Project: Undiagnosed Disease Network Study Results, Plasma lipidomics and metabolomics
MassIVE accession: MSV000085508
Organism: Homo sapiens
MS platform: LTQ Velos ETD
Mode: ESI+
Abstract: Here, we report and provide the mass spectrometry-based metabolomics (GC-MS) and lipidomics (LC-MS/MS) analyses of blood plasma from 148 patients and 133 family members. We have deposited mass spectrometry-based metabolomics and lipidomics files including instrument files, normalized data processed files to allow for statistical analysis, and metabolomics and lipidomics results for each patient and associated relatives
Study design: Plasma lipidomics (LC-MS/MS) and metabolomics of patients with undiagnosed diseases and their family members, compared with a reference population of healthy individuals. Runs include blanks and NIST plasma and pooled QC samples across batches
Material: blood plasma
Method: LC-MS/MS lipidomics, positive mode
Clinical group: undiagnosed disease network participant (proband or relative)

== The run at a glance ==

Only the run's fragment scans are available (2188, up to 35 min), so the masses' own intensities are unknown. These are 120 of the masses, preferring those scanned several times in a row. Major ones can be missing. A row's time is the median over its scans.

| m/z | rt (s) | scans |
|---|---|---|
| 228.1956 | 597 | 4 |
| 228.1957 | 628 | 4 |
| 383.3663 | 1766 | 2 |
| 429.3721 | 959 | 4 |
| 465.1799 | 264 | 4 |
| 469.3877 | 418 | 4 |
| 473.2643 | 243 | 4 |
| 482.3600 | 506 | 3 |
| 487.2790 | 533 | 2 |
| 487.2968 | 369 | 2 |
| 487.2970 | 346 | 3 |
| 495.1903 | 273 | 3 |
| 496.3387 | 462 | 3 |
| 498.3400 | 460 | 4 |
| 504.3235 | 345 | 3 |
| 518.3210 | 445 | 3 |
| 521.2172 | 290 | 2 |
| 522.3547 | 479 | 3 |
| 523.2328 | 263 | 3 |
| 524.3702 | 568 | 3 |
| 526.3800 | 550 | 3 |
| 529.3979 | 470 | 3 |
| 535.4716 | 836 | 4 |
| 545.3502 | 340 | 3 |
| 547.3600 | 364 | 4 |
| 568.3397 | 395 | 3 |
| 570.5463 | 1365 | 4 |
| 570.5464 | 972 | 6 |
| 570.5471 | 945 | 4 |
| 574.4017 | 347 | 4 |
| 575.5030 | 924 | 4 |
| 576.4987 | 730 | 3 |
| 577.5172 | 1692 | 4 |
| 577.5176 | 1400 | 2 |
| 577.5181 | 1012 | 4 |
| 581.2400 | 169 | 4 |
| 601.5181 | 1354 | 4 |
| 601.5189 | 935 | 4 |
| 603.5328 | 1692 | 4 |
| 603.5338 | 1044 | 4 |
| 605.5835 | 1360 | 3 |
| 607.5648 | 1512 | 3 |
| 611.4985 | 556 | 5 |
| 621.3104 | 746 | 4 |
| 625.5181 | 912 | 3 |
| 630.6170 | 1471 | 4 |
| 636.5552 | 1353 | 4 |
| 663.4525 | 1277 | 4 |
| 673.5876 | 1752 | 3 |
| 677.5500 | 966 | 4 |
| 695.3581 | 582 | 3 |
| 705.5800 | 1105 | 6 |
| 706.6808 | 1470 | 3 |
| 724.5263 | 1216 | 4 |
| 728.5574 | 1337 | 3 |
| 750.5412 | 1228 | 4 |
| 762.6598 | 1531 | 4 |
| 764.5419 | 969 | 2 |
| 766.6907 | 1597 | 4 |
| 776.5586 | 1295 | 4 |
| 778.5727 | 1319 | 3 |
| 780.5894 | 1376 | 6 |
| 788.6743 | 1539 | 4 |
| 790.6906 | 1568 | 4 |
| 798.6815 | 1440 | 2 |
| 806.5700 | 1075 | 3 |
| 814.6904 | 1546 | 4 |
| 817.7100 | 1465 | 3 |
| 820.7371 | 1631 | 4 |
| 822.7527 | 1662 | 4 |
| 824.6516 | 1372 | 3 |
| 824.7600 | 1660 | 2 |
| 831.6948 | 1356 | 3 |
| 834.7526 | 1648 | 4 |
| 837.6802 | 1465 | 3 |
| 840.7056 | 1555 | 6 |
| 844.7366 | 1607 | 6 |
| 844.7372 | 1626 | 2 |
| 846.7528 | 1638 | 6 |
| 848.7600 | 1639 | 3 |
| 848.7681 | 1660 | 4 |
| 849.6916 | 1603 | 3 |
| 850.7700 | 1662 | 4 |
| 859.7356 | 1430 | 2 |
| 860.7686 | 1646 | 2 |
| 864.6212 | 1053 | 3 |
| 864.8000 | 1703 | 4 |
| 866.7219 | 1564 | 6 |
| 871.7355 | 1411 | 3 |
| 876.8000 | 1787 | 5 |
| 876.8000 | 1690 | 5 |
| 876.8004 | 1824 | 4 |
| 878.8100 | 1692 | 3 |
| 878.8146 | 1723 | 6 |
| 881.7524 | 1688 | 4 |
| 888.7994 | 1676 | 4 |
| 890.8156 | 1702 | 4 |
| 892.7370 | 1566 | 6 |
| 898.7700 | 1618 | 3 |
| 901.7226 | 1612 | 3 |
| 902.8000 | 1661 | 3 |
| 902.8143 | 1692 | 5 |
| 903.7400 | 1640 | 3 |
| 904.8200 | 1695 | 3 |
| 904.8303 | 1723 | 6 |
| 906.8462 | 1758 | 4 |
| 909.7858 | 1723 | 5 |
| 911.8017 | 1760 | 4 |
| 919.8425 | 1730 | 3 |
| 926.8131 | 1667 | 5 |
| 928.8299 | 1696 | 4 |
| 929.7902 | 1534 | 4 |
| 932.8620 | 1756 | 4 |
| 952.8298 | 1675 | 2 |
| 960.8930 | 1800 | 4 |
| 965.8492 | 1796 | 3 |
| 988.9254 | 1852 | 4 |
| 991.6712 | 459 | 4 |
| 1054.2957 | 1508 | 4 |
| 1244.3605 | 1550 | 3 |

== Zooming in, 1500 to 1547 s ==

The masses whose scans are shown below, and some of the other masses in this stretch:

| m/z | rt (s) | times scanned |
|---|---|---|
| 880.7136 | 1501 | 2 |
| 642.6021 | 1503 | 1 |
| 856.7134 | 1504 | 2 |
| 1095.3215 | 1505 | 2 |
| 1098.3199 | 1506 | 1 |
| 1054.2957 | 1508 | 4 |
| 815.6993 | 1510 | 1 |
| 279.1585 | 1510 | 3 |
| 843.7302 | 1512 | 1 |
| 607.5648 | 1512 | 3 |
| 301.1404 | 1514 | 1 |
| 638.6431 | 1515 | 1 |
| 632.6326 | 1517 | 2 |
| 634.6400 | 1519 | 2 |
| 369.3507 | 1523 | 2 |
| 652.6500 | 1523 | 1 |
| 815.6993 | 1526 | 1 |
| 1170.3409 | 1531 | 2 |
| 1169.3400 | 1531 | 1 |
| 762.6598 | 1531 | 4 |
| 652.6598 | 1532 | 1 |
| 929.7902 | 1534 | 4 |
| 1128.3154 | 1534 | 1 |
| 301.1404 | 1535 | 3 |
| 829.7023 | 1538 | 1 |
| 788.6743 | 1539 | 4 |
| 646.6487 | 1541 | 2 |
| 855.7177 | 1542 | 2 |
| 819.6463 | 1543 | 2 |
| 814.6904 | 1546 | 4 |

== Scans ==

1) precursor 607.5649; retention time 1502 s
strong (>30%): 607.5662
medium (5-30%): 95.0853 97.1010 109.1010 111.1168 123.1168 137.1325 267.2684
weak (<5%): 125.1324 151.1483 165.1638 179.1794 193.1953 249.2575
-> Ion formula C39H75O4+; adduct and structure open. Likely class: Glycerolipids.
Fragment ions:
- 95.0853 = C7H11+
- 97.1010 = C7H13+
- 109.1010 = C8H13+
- 111.1168 = C8H15+
- 123.1168 = C9H15+
- 125.1324 = C9H17+
- 137.1325 = C10H17+
- 151.1483 = C11H19+
- 165.1638 = C12H21+
- 249.2575 = C18H33+
- 267.2684 = C18H35O+
- 607.5662 = C39H75O4+ precursor

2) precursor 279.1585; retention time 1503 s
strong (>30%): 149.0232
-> C16H23O4+; most likely C16H22O4 as [M+H]+. No structure assigned. Likely class: Benzene and substituted derivatives.
Fragment ions:
- 149.0232 = C8H5O3+
Structure candidates for C16H22O4 [M+H]+, most likely first:
- 0.27 Dibutyl phthalate, CCCCOC(=O)c1ccccc1C(=O)OCCCC
- 0.06 Diisobutyl phthalate, CC(C)COC(=O)c1ccccc1C(=O)OCC(C)C
- 0.05 Octyl hydrogen phthalate, CCCCCCCCOC(=O)c1ccccc1C(=O)O
- 0.62 not listed

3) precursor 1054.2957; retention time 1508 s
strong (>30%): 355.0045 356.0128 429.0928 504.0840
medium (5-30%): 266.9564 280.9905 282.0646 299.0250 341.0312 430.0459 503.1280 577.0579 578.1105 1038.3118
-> Reads as siloxane background ion. A better scan would help confirm this.

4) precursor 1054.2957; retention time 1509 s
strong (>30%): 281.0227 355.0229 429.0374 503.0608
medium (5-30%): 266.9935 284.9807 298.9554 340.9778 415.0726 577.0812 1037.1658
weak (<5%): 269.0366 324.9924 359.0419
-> Reads as siloxane background ion. A better scan would help confirm this.

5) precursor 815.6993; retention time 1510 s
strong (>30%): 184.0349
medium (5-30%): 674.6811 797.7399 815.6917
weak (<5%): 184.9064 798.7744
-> Tentative composition C47H96N2O6P+.

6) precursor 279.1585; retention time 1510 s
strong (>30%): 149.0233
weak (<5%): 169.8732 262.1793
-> C16H23O4+; most likely C16H22O4 as [M+H]+. No structure assigned.
Fragment ions:
- 149.0233 = C8H5O3+
Structure candidates for C16H22O4 [M+H]+, most likely first:
- 0.29 Dibutyl phthalate, CCCCOC(=O)c1ccccc1C(=O)OCCCC
- 0.08 Diisobutyl phthalate, CC(C)COC(=O)c1ccccc1C(=O)OCC(C)C
- 0.06 Octyl hydrogen phthalate, CCCCCCCCOC(=O)c1ccccc1C(=O)O
- 0.06 MEHP, CCCCC(CC)COC(=O)c1ccccc1C(=O)O
- 0.51 not listed

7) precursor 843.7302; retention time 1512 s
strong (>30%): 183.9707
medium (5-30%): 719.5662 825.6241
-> Tentative composition C49H100N2O6P+. A better scan would help confirm this. Much of the strong signal is not assigned to this ion.

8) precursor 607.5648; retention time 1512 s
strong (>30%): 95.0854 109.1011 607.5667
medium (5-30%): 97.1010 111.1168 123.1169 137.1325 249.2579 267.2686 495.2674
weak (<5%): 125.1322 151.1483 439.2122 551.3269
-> Ion formula C39H75O4+; adduct and structure open. Likely class: Glycerolipids.
Fragment ions:
- 95.0854 = C7H11+
- 97.1010 = C7H13+
- 109.1011 = C8H13+
- 111.1168 = C8H15+
- 123.1169 = C9H15+
- 137.1325 = C10H17+
- 151.1483 = C11H19+
- 249.2579 = C18H33+
- 267.2686 = C18H35O+
- 607.5667 = C39H75O4+ precursor

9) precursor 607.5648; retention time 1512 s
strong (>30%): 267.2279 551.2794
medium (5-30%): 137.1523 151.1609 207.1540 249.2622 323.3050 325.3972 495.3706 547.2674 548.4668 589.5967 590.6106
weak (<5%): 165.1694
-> Ion formula C39H75O4+; adduct and structure open. A better scan would help confirm this.

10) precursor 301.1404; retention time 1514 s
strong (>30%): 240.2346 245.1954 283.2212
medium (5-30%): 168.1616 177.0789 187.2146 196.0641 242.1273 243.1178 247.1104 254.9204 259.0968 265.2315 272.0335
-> Ion formula C16H22NaO4+; adduct and structure open. Another ion of the same compound would help confirm this.

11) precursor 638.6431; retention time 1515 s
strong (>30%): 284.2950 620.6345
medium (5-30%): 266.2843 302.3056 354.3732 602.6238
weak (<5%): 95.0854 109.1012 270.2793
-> Likely the lipid Cer 41:0;O2 (C41H83NO3, [M+H]+).
Fragment ions:
- 266.2843 = C18H36N+
- 284.2950 = C18H38NO+
- 302.3056 = C18H40NO2+
- 354.3732 = C23H48NO+
- 602.6238 = C41H80NO+ (2 H2O lost)
- 620.6345 = C41H82NO2+ (H2O lost)

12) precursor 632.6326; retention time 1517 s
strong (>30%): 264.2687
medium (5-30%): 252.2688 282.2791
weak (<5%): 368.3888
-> Cer 18:1;O2/24:0, C42H83NO3, [M+H-H2O]+; ceramide by its class-specific fragments.
Fragment ions:
- 252.2688 = C17H34N+
- 264.2687 = C18H34N+
- 282.2791 = C18H36NO+

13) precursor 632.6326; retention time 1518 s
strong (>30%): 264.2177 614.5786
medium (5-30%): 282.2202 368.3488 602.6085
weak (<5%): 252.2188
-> Tentative composition C42H82NO2+. A better scan would help confirm this. Much of the strong signal is not assigned to this ion.

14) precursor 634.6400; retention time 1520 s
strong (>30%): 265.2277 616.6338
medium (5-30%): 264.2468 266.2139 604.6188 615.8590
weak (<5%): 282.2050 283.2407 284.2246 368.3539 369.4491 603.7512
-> Tentative composition C42H82NO2+. The selected precursor is its M+2 isotope peak.

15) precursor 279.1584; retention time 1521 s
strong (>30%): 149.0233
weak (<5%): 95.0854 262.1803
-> C16H23O4+; most likely C16H22O4 as [M+H]+. No structure assigned. Likely class: Benzene and substituted derivatives.
Fragment ions:
- 149.0233 = C8H5O3+

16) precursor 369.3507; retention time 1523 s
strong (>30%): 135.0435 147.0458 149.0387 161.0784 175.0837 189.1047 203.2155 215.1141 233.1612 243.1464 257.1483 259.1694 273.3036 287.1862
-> Ion formula C27H45+; adduct and structure open. A better scan would help confirm this. Much of the strong signal is not assigned to this ion.

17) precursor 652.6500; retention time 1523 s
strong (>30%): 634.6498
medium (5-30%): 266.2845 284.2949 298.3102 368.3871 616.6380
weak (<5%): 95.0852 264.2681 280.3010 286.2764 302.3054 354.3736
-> Tentative composition C42H84NO3+. The selected precursor is its M+2 isotope peak.

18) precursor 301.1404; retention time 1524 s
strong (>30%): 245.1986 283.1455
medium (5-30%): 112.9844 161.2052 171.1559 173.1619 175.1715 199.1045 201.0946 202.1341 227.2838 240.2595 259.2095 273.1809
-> Ion formula C16H22NaO4+; adduct and structure open. Another ion of the same compound would help confirm this.

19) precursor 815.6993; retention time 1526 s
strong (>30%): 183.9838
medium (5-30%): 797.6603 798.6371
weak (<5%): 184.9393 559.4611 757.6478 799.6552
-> Tentative composition C47H96N2O6P+. A better scan would help confirm this. Much of the strong signal is not assigned to this ion.

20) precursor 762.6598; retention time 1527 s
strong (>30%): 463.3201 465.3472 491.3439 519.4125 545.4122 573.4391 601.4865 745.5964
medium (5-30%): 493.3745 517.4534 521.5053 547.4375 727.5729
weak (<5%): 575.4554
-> Tentative composition C47H88NO6+. A better scan would help confirm this. Much of the strong signal is not assigned to this ion.

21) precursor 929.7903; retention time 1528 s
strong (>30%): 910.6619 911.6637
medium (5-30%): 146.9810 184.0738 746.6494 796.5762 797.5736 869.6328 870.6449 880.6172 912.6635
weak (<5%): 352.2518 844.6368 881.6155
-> Tentative composition C57H105N2O7+. Another ion of the same compound would help confirm this.

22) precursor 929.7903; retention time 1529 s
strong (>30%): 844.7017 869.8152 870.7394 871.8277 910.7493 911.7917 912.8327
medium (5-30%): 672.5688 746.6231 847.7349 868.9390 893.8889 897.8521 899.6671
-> Tentative composition C57H105N2O7+. Another ion of the same compound would help confirm this.

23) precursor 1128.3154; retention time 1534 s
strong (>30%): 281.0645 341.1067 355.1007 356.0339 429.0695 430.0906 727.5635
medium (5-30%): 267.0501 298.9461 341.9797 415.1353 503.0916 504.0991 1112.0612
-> Reads as siloxane background ion. A better scan would help confirm this.

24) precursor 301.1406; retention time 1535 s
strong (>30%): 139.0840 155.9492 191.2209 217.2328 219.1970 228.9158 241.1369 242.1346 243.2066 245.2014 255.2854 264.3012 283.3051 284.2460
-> Tentative composition C16H22NaO4+.

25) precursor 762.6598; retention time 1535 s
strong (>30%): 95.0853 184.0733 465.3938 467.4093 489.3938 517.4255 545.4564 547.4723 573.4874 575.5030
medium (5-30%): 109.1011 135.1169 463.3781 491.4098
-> Level 3: TG 44:3 | C47H84O6 | [M+NH4]+.
Fragment ions:
- 95.0853 = C7H11+
- 109.1011 = C8H13+
- 135.1169 = C10H15+
- 463.3781 = C29H51O4+
- 465.3938 = C29H53O4+
- 467.4093 = C29H55O4+
- 489.3938 = C31H53O4+
- 491.4098 = C31H55O4+
- 517.4255 = C33H57O4+
- 545.4564 = C35H61O4+
- 547.4723 = C35H63O4+
- 573.4874 = C37H65O4+
- 575.5030 = C37H67O4+

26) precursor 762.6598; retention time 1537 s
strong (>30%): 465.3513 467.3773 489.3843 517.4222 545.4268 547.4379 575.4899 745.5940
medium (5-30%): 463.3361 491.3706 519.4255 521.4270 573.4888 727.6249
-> Tentative composition C47H88NO6+.

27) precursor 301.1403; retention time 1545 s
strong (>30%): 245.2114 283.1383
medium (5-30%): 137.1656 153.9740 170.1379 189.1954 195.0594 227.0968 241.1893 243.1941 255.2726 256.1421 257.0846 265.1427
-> Tentative composition C16H22NaO4+. A better scan would help confirm this.

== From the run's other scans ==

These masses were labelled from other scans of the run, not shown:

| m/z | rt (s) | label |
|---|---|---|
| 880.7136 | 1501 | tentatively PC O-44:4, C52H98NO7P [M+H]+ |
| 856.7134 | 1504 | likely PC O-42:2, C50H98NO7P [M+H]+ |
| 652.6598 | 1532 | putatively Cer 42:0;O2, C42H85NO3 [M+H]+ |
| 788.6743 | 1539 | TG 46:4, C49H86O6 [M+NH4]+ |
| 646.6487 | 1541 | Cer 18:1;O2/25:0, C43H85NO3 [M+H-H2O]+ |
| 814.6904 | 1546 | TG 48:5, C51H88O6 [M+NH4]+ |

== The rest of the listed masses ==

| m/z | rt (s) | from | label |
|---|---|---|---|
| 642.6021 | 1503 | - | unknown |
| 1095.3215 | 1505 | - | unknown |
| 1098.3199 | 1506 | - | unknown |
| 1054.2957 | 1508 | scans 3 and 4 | probably a siloxane background ion |
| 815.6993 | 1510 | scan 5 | tentatively C47H96N2O6P+ |
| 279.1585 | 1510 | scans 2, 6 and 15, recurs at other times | probably C16H22O4 [M+H]+ (perhaps background, or a peak's tail) |
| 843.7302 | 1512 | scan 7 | tentatively C49H100N2O6P+ (the spectrum may be mixed) |
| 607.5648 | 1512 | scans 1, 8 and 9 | C39H75O4+ |
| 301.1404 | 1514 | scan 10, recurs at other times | probably C16H22NaO4+ (perhaps background, or a peak's tail) |
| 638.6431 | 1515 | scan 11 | likely Cer 41:0;O2, C41H83NO3 [M+H]+ |
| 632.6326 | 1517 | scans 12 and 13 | Cer 18:1;O2/24:0, C42H83NO3 [M+H-H2O]+ |
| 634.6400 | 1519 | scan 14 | perhaps an isotope peak of C42H82NO2+ |
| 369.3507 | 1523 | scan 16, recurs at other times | probably C27H45+ (the spectrum may be mixed) (perhaps background, or a peak's tail) |
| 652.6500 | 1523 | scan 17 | perhaps an isotope peak of C42H84NO3+ |
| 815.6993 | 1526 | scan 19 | tentatively C47H96N2O6P+ (the spectrum may be mixed) |
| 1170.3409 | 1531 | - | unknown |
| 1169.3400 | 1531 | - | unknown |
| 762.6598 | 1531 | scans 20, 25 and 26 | TG 44:3, C47H84O6 [M+NH4]+ |
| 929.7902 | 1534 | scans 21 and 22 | tentatively C57H105N2O7+ |
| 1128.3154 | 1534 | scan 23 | probably a siloxane background ion |
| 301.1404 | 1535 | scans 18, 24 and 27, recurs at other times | probably C16H22NaO4+ (perhaps background, or a peak's tail) |
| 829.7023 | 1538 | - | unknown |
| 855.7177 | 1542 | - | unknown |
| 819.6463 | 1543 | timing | probably [M+Na]+ of the molecule that gives 814.6904 (TG 48:5) |

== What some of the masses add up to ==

- At 1546 s, 2 masses probably come from one molecule, TG 48:5 (C51H88O6): 814.6904 [M+NH4]+ and 819.6463 [M+Na]+.